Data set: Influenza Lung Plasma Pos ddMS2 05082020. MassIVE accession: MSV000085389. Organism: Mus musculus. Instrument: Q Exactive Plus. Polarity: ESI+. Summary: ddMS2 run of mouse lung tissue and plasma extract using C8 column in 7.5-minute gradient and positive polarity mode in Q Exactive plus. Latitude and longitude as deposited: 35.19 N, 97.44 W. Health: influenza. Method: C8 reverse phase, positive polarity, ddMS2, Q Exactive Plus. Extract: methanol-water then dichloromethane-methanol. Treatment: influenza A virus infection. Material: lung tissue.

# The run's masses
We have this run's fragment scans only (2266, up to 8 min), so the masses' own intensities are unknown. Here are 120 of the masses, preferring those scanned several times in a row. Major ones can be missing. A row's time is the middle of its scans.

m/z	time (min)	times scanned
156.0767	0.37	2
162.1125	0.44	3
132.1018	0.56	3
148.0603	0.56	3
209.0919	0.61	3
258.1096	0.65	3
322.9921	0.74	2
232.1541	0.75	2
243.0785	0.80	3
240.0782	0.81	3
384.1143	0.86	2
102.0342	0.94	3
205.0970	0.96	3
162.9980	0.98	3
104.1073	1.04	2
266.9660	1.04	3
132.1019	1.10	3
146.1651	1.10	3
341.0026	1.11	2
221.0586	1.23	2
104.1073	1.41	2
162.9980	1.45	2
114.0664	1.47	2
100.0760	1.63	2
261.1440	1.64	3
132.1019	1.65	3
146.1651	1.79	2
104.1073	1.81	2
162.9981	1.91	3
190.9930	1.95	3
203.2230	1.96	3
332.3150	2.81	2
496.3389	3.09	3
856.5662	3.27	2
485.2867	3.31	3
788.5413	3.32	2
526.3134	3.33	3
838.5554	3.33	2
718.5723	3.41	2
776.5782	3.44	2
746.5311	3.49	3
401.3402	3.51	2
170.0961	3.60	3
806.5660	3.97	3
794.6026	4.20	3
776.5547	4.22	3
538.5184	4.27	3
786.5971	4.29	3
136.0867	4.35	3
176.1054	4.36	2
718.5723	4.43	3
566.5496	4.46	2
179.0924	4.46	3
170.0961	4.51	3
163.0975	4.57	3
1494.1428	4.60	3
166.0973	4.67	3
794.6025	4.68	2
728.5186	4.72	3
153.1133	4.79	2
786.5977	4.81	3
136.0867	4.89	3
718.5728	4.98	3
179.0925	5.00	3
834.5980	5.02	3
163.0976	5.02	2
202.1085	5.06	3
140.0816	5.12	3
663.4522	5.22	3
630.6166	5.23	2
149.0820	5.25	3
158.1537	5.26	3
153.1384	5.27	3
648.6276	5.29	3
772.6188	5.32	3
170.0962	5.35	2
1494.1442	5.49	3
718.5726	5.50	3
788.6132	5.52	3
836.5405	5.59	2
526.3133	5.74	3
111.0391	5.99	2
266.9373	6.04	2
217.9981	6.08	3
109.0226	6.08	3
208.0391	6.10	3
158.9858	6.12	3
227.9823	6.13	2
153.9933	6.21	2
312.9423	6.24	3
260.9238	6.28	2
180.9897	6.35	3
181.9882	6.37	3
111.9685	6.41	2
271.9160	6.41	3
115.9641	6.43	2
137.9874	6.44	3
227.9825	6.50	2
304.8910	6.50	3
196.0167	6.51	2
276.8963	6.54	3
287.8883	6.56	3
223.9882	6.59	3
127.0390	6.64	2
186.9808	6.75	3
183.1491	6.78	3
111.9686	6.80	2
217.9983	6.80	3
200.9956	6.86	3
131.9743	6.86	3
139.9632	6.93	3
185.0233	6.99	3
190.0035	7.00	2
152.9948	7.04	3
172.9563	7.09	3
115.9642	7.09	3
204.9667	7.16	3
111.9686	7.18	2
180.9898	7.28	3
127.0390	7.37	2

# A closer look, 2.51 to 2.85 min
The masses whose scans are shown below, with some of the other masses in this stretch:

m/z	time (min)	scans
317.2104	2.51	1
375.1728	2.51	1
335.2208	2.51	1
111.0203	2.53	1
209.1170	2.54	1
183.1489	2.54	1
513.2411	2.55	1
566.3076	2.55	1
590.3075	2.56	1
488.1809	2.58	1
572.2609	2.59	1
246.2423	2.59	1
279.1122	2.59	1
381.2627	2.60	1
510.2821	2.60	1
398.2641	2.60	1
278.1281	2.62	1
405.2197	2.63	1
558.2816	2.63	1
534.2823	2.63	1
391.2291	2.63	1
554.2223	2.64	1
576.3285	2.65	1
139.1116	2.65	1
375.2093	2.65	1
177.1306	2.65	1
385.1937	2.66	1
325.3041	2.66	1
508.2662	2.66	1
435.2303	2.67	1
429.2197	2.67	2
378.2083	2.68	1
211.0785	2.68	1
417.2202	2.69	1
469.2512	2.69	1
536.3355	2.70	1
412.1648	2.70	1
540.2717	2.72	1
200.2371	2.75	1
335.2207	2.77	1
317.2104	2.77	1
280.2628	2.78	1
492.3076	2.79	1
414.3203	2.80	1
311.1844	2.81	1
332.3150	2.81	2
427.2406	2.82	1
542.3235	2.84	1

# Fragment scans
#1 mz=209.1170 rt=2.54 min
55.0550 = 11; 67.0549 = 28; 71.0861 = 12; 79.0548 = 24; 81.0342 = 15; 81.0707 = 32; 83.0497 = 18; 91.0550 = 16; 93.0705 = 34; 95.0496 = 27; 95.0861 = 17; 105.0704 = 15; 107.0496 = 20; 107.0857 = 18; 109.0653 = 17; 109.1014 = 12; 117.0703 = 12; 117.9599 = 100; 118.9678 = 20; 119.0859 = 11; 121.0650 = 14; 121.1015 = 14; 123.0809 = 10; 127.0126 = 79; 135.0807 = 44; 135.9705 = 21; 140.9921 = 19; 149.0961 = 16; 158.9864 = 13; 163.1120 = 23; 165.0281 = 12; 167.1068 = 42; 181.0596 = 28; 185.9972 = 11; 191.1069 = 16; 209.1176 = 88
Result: Composition C12H17O3+; not identified further. May be an in-source fragment.
Assigned peaks: 209.1176 C12H17O3+ (precursor) | 191.1069 C12H15O2+ (H2O lost) | 167.1068 C10H15O2+ (C2H2O lost) | 163.1120 C11H15O+ (CH2O2 lost) | 149.0961 C10H13O+ (C2H4O2 lost) | 135.0807 C9H11O+ (C3H6O2 lost) | 123.0809 C8H11O+ (C4H6O2 lost) | 121.1015 C9H13+ (C3H4O3 lost) | 121.0650 C8H9O+ (C4H8O2 lost) | 119.0859 C9H11+ (C3H6O3 lost) | 117.0703 C9H9+ (C3H8O3 lost) | 109.1014 C8H13+ (C4H4O3 lost) | 109.0653 C7H9O+ (C5H8O2 lost) | 107.0857 C8H11+ (C4H6O3 lost) | 107.0496 C7H7O+ (C5H10O2 lost) | 105.0704 C8H9+ (C4H8O3 lost) | 95.0861 C7H11+ (C5H6O3 lost) | 95.0496 C6H7O+ (C6H10O2 lost) | 93.0705 C7H9+ (C5H8O3 lost) | 91.0550 C7H7+ (C5H10O3 lost) | 83.0497 C5H7O+ (C7H10O2 lost) | 81.0707 C6H9+ (C6H8O3 lost) | 81.0342 C5H5O+ (C7H12O2 lost) | 79.0548 C6H7+ (C6H10O3 lost) | 71.0861 C5H11+ (C7H6O3 lost) | 67.0549 C5H7+ (C7H10O3 lost) | 55.0550 C4H7+ (C8H10O3 lost)

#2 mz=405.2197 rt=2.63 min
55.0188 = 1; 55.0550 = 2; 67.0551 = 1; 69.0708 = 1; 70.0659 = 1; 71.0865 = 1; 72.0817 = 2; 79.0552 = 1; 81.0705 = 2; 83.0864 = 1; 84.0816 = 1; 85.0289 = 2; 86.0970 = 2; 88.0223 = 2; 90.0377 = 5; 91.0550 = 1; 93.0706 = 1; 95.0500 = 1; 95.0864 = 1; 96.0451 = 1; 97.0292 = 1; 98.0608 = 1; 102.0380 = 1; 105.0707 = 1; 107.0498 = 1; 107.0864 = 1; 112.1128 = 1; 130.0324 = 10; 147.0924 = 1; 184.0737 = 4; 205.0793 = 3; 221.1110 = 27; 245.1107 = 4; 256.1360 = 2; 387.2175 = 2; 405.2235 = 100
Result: Tentative formulas, best first: C22H33N2O3S+, score 0.61. If right, neutral C22H32N2O3S, [M+H]+. Assuming C22H33N2O3S+: fragments: 245.1107 C14H17N2S+, 221.1110 C12H17N2S+, 205.0793 C11H13N2S+, 147.0924 C9H11N2+, 130.0324 C5H8NOS+, 107.0498 C7H7O+, 102.0380 C4H8NS+, 93.0706 C7H9+, 91.0550 C7H7+, 90.0377 C3H8NS+, 88.0223 C3H6NS+, 86.0970 C5H12N+, 85.0289 C4H5O2+, 84.0816 C5H10N+, 81.0705 C6H9+, 79.0552 C6H7+, 72.0817 C4H10N+, 71.0865 C5H11+, 69.0708 C5H9+, 67.0551 C5H7+, 55.0550 C4H7+.

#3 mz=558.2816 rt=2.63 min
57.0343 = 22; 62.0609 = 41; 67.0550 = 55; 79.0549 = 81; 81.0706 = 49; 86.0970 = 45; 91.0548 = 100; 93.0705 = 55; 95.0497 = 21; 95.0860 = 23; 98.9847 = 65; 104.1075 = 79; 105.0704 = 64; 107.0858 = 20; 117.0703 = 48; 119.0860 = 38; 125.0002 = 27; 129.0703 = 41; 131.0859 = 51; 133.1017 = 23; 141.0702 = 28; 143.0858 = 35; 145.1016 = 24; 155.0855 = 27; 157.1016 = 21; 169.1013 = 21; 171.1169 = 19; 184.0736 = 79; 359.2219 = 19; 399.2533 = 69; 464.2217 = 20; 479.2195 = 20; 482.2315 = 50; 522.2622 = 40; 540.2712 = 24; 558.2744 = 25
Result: Losses from the precursor: 2 H2O to 522.2622. Tentative formulas, best first: C27H45NO9P+, score 0.78. If right, neutral C27H44NO9P, [M+H]+. Assuming C27H45NO9P+: fragment formulas: 522.2622 C27H41NO7P+, 482.2315 C24H37NO7P+, 479.2195 C25H36O7P+, 464.2217 C24H35NO6P+, 184.0736 C5H15NO4P+, 171.1169 C13H15+, 169.1013 C13H13+, 157.1016 C12H13+, 155.0855 C12H11+, 145.1016 C11H13+, 143.0858 C11H11+, 141.0702 C11H9+, 133.1017 C10H13+, 131.0859 C10H11+, 129.0703 C10H9+, 125.0002 C2H6O4P+, 119.0860 C9H11+, 117.0703 C9H9+, 107.0858 C8H11+, 105.0704 C8H9+, 104.1075 C5H14NO+, 98.9847 H4O4P+, 95.0860 C7H11+, 95.0497 C6H7O+, 93.0705 C7H9+, 91.0548 C7H7+, 86.0970 C5H12N+, 81.0706 C6H9+, 79.0549 C6H7+, 67.0550 C5H7+, 62.0609 C2H8NO+, 57.0343 C3H5O+.

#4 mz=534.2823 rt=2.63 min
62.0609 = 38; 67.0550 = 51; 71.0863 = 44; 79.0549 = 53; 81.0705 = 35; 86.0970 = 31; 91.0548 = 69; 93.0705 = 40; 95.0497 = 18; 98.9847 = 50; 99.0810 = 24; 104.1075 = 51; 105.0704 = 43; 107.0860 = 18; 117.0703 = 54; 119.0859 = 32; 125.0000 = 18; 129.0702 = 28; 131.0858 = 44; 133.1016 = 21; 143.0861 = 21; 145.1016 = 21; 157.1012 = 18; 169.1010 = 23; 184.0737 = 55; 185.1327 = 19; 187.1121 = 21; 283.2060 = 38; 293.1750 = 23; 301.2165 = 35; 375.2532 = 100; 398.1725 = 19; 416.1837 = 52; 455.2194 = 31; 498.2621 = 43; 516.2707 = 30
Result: Tentative composition C25H45NO9P+.
Assigned peaks: 498.2621 C25H41NO7P+ (2 H2O lost) | 455.2194 C23H36O7P+ | 416.1837 C19H31NO7P+ (C6H14O2 lost) | 375.2532 C23H35O4+ | 301.2165 C20H29O2+ | 293.1750 C17H25O4+ | 283.2060 C20H27O+ | 187.1121 C13H15O+ | 185.1327 C14H17+ | 184.0737 C5H15NO4P+ | 169.1010 C13H13+ | 157.1012 C12H13+ | 145.1016 C11H13+ | 143.0861 C11H11+ | 133.1016 C10H13+ | 131.0858 C10H11+ | 129.0702 C10H9+ | 125.0000 C2H6O4P+ | 119.0859 C9H11+ | 117.0703 C9H9+ | 107.0860 C8H11+ | 105.0704 C8H9+ | 104.1075 C5H14NO+ | 99.0810 C6H11O+ | 98.9847 H4O4P+ | 95.0497 C6H7O+ | 93.0705 C7H9+ | 91.0548 C7H7+ | 86.0970 C5H12N+ | 81.0705 C6H9+ | 79.0549 C6H7+ | 71.0863 C5H11+ | 67.0550 C5H7+ | 62.0609 C2H8NO+

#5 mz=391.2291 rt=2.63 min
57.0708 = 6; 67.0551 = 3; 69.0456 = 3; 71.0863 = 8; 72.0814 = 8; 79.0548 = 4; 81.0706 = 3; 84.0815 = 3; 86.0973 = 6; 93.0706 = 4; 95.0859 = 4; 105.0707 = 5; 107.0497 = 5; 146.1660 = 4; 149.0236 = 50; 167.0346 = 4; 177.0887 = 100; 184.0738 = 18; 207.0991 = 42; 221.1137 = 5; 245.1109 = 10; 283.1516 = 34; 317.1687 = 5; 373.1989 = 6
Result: Likely Hexa(methoxymethyl)melamine, COCN(COC)c1nc(N(COC)COC)nc(N(COC)COC)n1 (C15H30N6O6, [M+H]+). Class: Organonitrogen compounds.
Assigned peaks: 221.1137 C8H17N2O5+ (C7H14N4O lost) | 149.0236 C8H5O3+ | 107.0497 C7H7O+ | 105.0707 C8H9+ | 95.0859 C7H11+ | 86.0973 C5H12N+ | 79.0548 C6H7+ | 72.0814 C4H10N+ | 71.0863 C5H11+ | 57.0708 C4H9+
Chance of each structure for C15H30N6O6 [M+H]+: Hexa(methoxymethyl)melamine, COCN(COC)c1nc(N(COC)COC)nc(N(COC)COC)n1 (0.84) | other (0.16)

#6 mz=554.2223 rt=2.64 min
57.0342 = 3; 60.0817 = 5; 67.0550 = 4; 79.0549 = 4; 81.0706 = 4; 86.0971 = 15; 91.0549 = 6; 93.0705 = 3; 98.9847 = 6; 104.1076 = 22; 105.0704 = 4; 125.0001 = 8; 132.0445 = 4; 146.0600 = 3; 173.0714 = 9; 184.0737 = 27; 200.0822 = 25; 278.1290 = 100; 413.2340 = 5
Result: By mass alone: 104.1076 C5H14NO+, 91.0549 C7H7+, 86.0971 C5H12N+, 60.0817 C3H10N+. Commonly read as 104.1076 (choline), though other structures fit.

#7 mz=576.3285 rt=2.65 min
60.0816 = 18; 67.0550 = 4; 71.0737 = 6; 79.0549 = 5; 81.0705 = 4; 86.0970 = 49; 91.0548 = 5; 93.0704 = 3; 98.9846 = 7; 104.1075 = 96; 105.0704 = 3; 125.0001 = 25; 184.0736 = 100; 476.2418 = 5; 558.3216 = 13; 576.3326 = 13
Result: Likely formula C28H50NO9P ([M+H]+, ion C28H51NO9P+). Class: Glycerophospholipids.
Assigned peaks: 576.3326 C28H51NO9P+ (precursor) | 558.3216 C28H49NO8P+ (H2O lost) | 476.2418 C22H39NO8P+ (C6H12O lost) | 184.0736 C5H15NO4P+ | 125.0001 C2H6O4P+ | 104.1075 C5H14NO+ | 98.9846 H4O4P+ | 91.0548 C7H7+ | 86.0970 C5H12N+ | 79.0549 C6H7+ | 60.0816 C3H10N+

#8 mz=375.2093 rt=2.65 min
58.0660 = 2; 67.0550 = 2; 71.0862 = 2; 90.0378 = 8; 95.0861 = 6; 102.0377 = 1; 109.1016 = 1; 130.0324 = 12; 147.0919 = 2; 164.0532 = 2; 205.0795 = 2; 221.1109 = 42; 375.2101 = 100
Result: Tentative formulas, best first: C21H31N2O2S+, score 0.80. If right, neutral C21H30N2O2S, [M+H]+. Assuming C21H31N2O2S+: assigned ions: 221.1109 C12H17N2S+, 205.0795 C11H13N2S+, 164.0532 C9H10NS+, 147.0919 C9H11N2+, 130.0324 C5H8NOS+, 95.0861 C7H11+, 90.0378 C3H8NS+, 71.0862 C5H11+, 67.0550 C5H7+, 58.0660 C3H8N+.

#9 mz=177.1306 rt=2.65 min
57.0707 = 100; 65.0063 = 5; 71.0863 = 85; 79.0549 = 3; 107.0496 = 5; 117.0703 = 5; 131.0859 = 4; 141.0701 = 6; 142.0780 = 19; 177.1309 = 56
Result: Likely formula C9H20OS ([M+H]+, ion C9H21OS+).
Assigned peaks: 177.1309 C9H21OS+ (precursor) | 71.0863 C5H11+ (C4H10OS lost) | 65.0063 CH5OS+ (C8H16 lost) | 57.0707 C4H9+ (C5H12OS lost)

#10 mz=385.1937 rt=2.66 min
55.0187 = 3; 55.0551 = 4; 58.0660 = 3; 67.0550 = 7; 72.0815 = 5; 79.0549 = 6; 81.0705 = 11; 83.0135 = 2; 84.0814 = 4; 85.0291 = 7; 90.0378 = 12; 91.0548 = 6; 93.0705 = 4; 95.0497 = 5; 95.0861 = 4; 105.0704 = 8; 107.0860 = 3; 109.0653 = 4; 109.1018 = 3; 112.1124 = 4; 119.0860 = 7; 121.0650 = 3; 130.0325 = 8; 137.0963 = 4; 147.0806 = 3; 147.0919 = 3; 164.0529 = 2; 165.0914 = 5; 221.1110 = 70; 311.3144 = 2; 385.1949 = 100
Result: Tentative formulas, best first: C22H29N2O2S+, score 0.70. If right, neutral C22H28N2O2S, [M+H]+. Assuming C22H29N2O2S+: fragment formulas: 221.1110 C12H17N2S+, 165.0914 C10H13O2+, 137.0963 C9H13O+, 130.0325 C5H8NOS+, 121.0650 C8H9O+, 119.0860 C9H11+, 112.1124 C7H14N+, 109.1018 C8H13+, 109.0653 C7H9O+, 107.0860 C8H11+, 105.0704 C8H9+, 95.0861 C7H11+, 95.0497 C6H7O+, 93.0705 C7H9+, 91.0548 C7H7+, 90.0378 C3H8NS+, 85.0291 C4H5O2+, 84.0814 C5H10N+, 81.0705 C6H9+, 79.0549 C6H7+, 72.0815 C4H10N+, 67.0550 C5H7+, 58.0660 C3H8N+, 55.0551 C4H7+, 55.0187 C3H3O+.

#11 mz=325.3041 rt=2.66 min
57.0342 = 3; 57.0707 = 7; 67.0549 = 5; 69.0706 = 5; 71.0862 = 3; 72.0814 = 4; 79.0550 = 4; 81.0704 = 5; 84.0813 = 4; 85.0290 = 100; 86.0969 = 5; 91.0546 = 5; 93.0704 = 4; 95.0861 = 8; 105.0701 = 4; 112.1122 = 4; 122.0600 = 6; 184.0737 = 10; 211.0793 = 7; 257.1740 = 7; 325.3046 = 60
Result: By mass alone: 95.0861 C7H11+, 85.0290 C4H5O2+, 81.0704 C6H9+, 57.0707 C4H9+.

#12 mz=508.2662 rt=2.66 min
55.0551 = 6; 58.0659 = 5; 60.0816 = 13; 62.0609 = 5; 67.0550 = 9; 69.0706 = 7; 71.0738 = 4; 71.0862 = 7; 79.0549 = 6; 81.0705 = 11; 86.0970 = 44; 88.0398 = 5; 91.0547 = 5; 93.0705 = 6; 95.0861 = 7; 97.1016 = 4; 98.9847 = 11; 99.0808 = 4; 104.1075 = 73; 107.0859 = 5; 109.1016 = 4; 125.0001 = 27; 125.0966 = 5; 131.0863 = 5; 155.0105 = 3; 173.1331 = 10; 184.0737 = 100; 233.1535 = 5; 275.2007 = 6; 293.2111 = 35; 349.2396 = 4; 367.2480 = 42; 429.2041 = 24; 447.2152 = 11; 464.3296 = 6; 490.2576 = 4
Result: Tentative formulas, best first: C23H43NO9P+, score 0.85; C28H39NNaO6+, score 0.13. If right, neutral C23H42NO9P, [M+H]+. Assuming C23H43NO9P+: peaks explained: 447.2152 C21H36O8P+, 429.2041 C21H34O7P+, 367.2480 C21H35O5+, 293.2111 C18H29O3+, 275.2007 C18H27O2+, 233.1535 C15H21O2+, 184.0737 C5H15NO4P+, 173.1331 C13H17+, 131.0863 C10H11+, 125.0966 C8H13O+, 125.0001 C2H6O4P+, 109.1016 C8H13+, 107.0859 C8H11+, 104.1075 C5H14NO+, 99.0808 C6H11O+, 98.9847 H4O4P+, 95.0861 C7H11+, 93.0705 C7H9+, 91.0547 C7H7+, 88.0398 C3H6NO2+, 86.0970 C5H12N+, 81.0705 C6H9+, 79.0549 C6H7+, 71.0862 C5H11+, 69.0706 C5H9+, 67.0550 C5H7+, 62.0609 C2H8NO+, 60.0816 C3H10N+, 58.0659 C3H8N+, 55.0551 C4H7+.

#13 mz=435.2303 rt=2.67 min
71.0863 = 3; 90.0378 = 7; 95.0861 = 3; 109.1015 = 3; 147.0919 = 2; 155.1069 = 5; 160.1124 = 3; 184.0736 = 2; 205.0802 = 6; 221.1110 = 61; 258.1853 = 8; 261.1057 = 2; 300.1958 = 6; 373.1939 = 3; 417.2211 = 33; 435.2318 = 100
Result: Losses from the precursor: H2O to 417.2211. Tentative formulas, best first: C23H35N2O4S+, score 0.81. If right, neutral C23H34N2O4S, [M+H]+. Assuming C23H35N2O4S+: fragments: 417.2211 C23H33N2O3S+, 300.1958 C19H26NO2+, 258.1853 C17H24NO+, 221.1110 C12H17N2S+, 205.0802 C11H13N2S+, 160.1124 C11H14N+, 155.1069 C9H15O2+, 109.1015 C8H13+, 95.0861 C7H11+, 90.0378 C3H8NS+, 71.0863 C5H11+.

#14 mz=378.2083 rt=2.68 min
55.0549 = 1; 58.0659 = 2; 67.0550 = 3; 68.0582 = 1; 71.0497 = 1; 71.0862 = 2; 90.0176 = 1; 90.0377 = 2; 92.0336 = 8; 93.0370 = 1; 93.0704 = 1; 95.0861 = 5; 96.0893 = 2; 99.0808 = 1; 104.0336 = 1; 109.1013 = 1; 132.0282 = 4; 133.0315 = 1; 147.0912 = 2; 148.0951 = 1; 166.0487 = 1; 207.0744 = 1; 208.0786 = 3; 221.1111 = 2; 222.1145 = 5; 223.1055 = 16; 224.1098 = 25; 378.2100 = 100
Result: By mass alone: 95.0861 C7H11+, 93.0704 C7H9+, 71.0862 C5H11+, 67.0550 C5H7+, 58.0659 C3H8N+.

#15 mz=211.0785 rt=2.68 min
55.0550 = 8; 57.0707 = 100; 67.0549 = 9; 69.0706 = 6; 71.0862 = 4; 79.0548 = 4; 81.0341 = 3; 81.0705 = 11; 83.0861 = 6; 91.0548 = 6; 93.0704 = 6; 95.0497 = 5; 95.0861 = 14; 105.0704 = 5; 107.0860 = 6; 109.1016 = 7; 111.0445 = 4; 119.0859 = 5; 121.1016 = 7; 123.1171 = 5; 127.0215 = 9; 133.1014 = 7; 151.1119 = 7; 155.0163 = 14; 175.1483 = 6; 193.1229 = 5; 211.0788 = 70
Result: Tentative composition C11H15O2S+.
Assigned peaks: 211.0788 C11H15O2S+ (precursor) | 155.0163 C7H7O2S+ (C4H8 lost) | 151.1119 C10H15O+ (COS lost) | 133.1014 C10H13+ (CH2O2S lost) | 127.0215 C6H7OS+ (C5H8O lost) | 123.1171 C9H15+ (C2O2S lost) | 121.1016 C9H13+ (C2H2O2S lost) | 119.0859 C9H11+ (C2H4O2S lost) | 109.1016 C8H13+ (C3H2O2S lost) | 107.0860 C8H11+ (C3H4O2S lost) | 105.0704 C8H9+ (C3H6O2S lost) | 95.0861 C7H11+ (C4H4O2S lost) | 95.0497 C6H7O+ (C5H8OS lost) | 93.0704 C7H9+ (C4H6O2S lost) | 91.0548 C7H7+ (C4H8O2S lost) | 83.0861 C6H11+ (C5H4O2S lost) | 81.0705 C6H9+ (C5H6O2S lost) | 69.0706 C5H9+ (C6H6O2S lost) | 67.0549 C5H7+ (C6H8O2S lost) | 57.0707 C4H9+ (C7H6O2S lost) | 55.0550 C4H7+ (C7H8O2S lost)

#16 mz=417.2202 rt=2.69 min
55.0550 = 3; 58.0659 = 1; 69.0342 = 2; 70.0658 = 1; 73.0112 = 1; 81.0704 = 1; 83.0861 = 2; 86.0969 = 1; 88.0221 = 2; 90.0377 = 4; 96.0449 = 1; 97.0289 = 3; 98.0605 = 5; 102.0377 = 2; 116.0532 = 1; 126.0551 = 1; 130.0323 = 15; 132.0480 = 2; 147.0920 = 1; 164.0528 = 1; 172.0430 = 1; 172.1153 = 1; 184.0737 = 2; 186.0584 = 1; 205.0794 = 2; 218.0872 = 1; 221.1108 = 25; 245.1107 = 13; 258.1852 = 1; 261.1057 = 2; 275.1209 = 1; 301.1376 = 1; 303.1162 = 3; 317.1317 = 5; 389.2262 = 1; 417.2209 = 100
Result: Tentative formulas, best first: C23H33N2O3S+, score 0.66. If right, neutral C23H32N2O3S, [M+H]+. Assuming C23H33N2O3S+: fragments: 389.2262 C22H33N2O2S+, 317.1317 C17H21N2O2S+, 303.1162 C16H19N2O2S+, 261.1057 C14H17N2OS+, 258.1852 C17H24NO+, 245.1107 C14H17N2S+, 221.1108 C12H17N2S+, 205.0794 C11H13N2S+, 186.0584 C8H12NO2S+, 172.1153 C9H18NS+, 164.0528 C9H10NS+, 132.0480 C5H10NOS+, 130.0323 C5H8NOS+, 102.0377 C4H8NS+, 98.0605 C5H8NO+, 97.0289 C5H5O2+, 96.0449 C5H6NO+, 90.0377 C3H8NS+, 88.0221 C3H6NS+, 83.0861 C6H11+, 70.0658 C4H8N+, 69.0342 C4H5O+, 55.0550 C4H7+.

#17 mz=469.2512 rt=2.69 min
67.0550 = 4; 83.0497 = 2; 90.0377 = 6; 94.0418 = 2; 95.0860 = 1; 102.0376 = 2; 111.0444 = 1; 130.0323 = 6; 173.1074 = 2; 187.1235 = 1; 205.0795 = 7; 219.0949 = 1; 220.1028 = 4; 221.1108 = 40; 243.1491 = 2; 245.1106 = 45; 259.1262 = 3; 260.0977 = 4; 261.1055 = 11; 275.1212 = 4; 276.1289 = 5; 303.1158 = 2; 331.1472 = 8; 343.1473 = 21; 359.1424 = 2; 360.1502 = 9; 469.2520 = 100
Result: By mass alone: 67.0550 C5H7+. Tentative formulas, best first: C27H37N2O3S+, score 0.34.

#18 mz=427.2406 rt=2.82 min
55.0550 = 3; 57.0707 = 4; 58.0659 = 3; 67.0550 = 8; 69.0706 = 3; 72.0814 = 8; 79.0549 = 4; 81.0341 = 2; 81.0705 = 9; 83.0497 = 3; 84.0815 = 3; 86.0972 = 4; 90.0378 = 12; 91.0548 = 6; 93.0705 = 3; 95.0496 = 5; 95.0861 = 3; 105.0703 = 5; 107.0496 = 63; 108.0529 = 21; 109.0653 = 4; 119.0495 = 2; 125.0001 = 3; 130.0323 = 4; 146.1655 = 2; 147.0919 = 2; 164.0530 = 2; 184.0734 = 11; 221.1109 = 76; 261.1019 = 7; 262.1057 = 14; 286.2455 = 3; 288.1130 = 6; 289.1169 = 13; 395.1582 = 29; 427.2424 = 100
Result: By mass alone: 109.0653 C7H9O+, 107.0496 C7H7O+, 105.0703 C8H9+, 95.0496 C6H7O+, 91.0548 C7H7+, 86.0972 C5H12N+, 81.0705 C6H9+, 79.0549 C6H7+, 72.0814 C4H10N+, 67.0550 C5H7+.

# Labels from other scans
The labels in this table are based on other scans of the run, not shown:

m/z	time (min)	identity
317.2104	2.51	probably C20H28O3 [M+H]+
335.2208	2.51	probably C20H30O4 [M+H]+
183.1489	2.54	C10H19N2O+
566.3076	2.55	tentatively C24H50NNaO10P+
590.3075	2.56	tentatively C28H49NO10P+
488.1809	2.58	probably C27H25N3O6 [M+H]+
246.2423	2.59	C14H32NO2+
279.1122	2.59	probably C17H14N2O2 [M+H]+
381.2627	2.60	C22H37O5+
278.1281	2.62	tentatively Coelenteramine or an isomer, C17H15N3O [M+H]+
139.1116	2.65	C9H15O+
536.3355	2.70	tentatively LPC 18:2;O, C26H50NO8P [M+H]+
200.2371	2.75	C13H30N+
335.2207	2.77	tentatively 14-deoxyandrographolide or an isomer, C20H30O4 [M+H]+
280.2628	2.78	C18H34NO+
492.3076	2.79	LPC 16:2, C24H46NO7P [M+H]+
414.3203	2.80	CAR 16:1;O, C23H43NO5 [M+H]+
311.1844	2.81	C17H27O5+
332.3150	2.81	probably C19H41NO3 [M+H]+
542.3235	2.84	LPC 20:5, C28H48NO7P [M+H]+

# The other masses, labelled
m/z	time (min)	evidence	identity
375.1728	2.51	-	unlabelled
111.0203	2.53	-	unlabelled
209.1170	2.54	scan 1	C12H17O3+
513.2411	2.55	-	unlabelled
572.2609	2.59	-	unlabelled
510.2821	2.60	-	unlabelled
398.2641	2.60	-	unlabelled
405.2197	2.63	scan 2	unlabelled
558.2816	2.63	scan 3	unlabelled
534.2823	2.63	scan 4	tentatively C25H45NO9P+
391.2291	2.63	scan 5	likely Hexa(methoxymethyl)melamine, C15H30N6O6 [M+H]+, usually a lab contaminant
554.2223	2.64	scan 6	unlabelled
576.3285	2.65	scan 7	probably C28H50NO9P [M+H]+
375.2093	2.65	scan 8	unlabelled
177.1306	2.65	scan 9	probably C9H20OS [M+H]+
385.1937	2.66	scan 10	unlabelled
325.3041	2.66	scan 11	unlabelled
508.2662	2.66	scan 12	unlabelled
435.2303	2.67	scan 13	unlabelled
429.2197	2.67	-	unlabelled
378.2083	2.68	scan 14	unlabelled
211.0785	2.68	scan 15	tentatively C11H15O2S+
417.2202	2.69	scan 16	unlabelled
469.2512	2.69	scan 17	unlabelled
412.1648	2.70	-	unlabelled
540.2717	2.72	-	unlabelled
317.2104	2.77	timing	probably [M+H-H2O]+ of the molecule that gives 335.2207 (tentatively 14-deoxyandrographolide or an isomer)
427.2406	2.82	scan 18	unlabelled

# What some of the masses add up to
- At 2.77 min, 2 masses probably come from one molecule, tentatively 14-deoxyandrographolide or an isomer (C20H30O4): 335.2207 [M+H]+ and 317.2104 [M+H-H2O]+.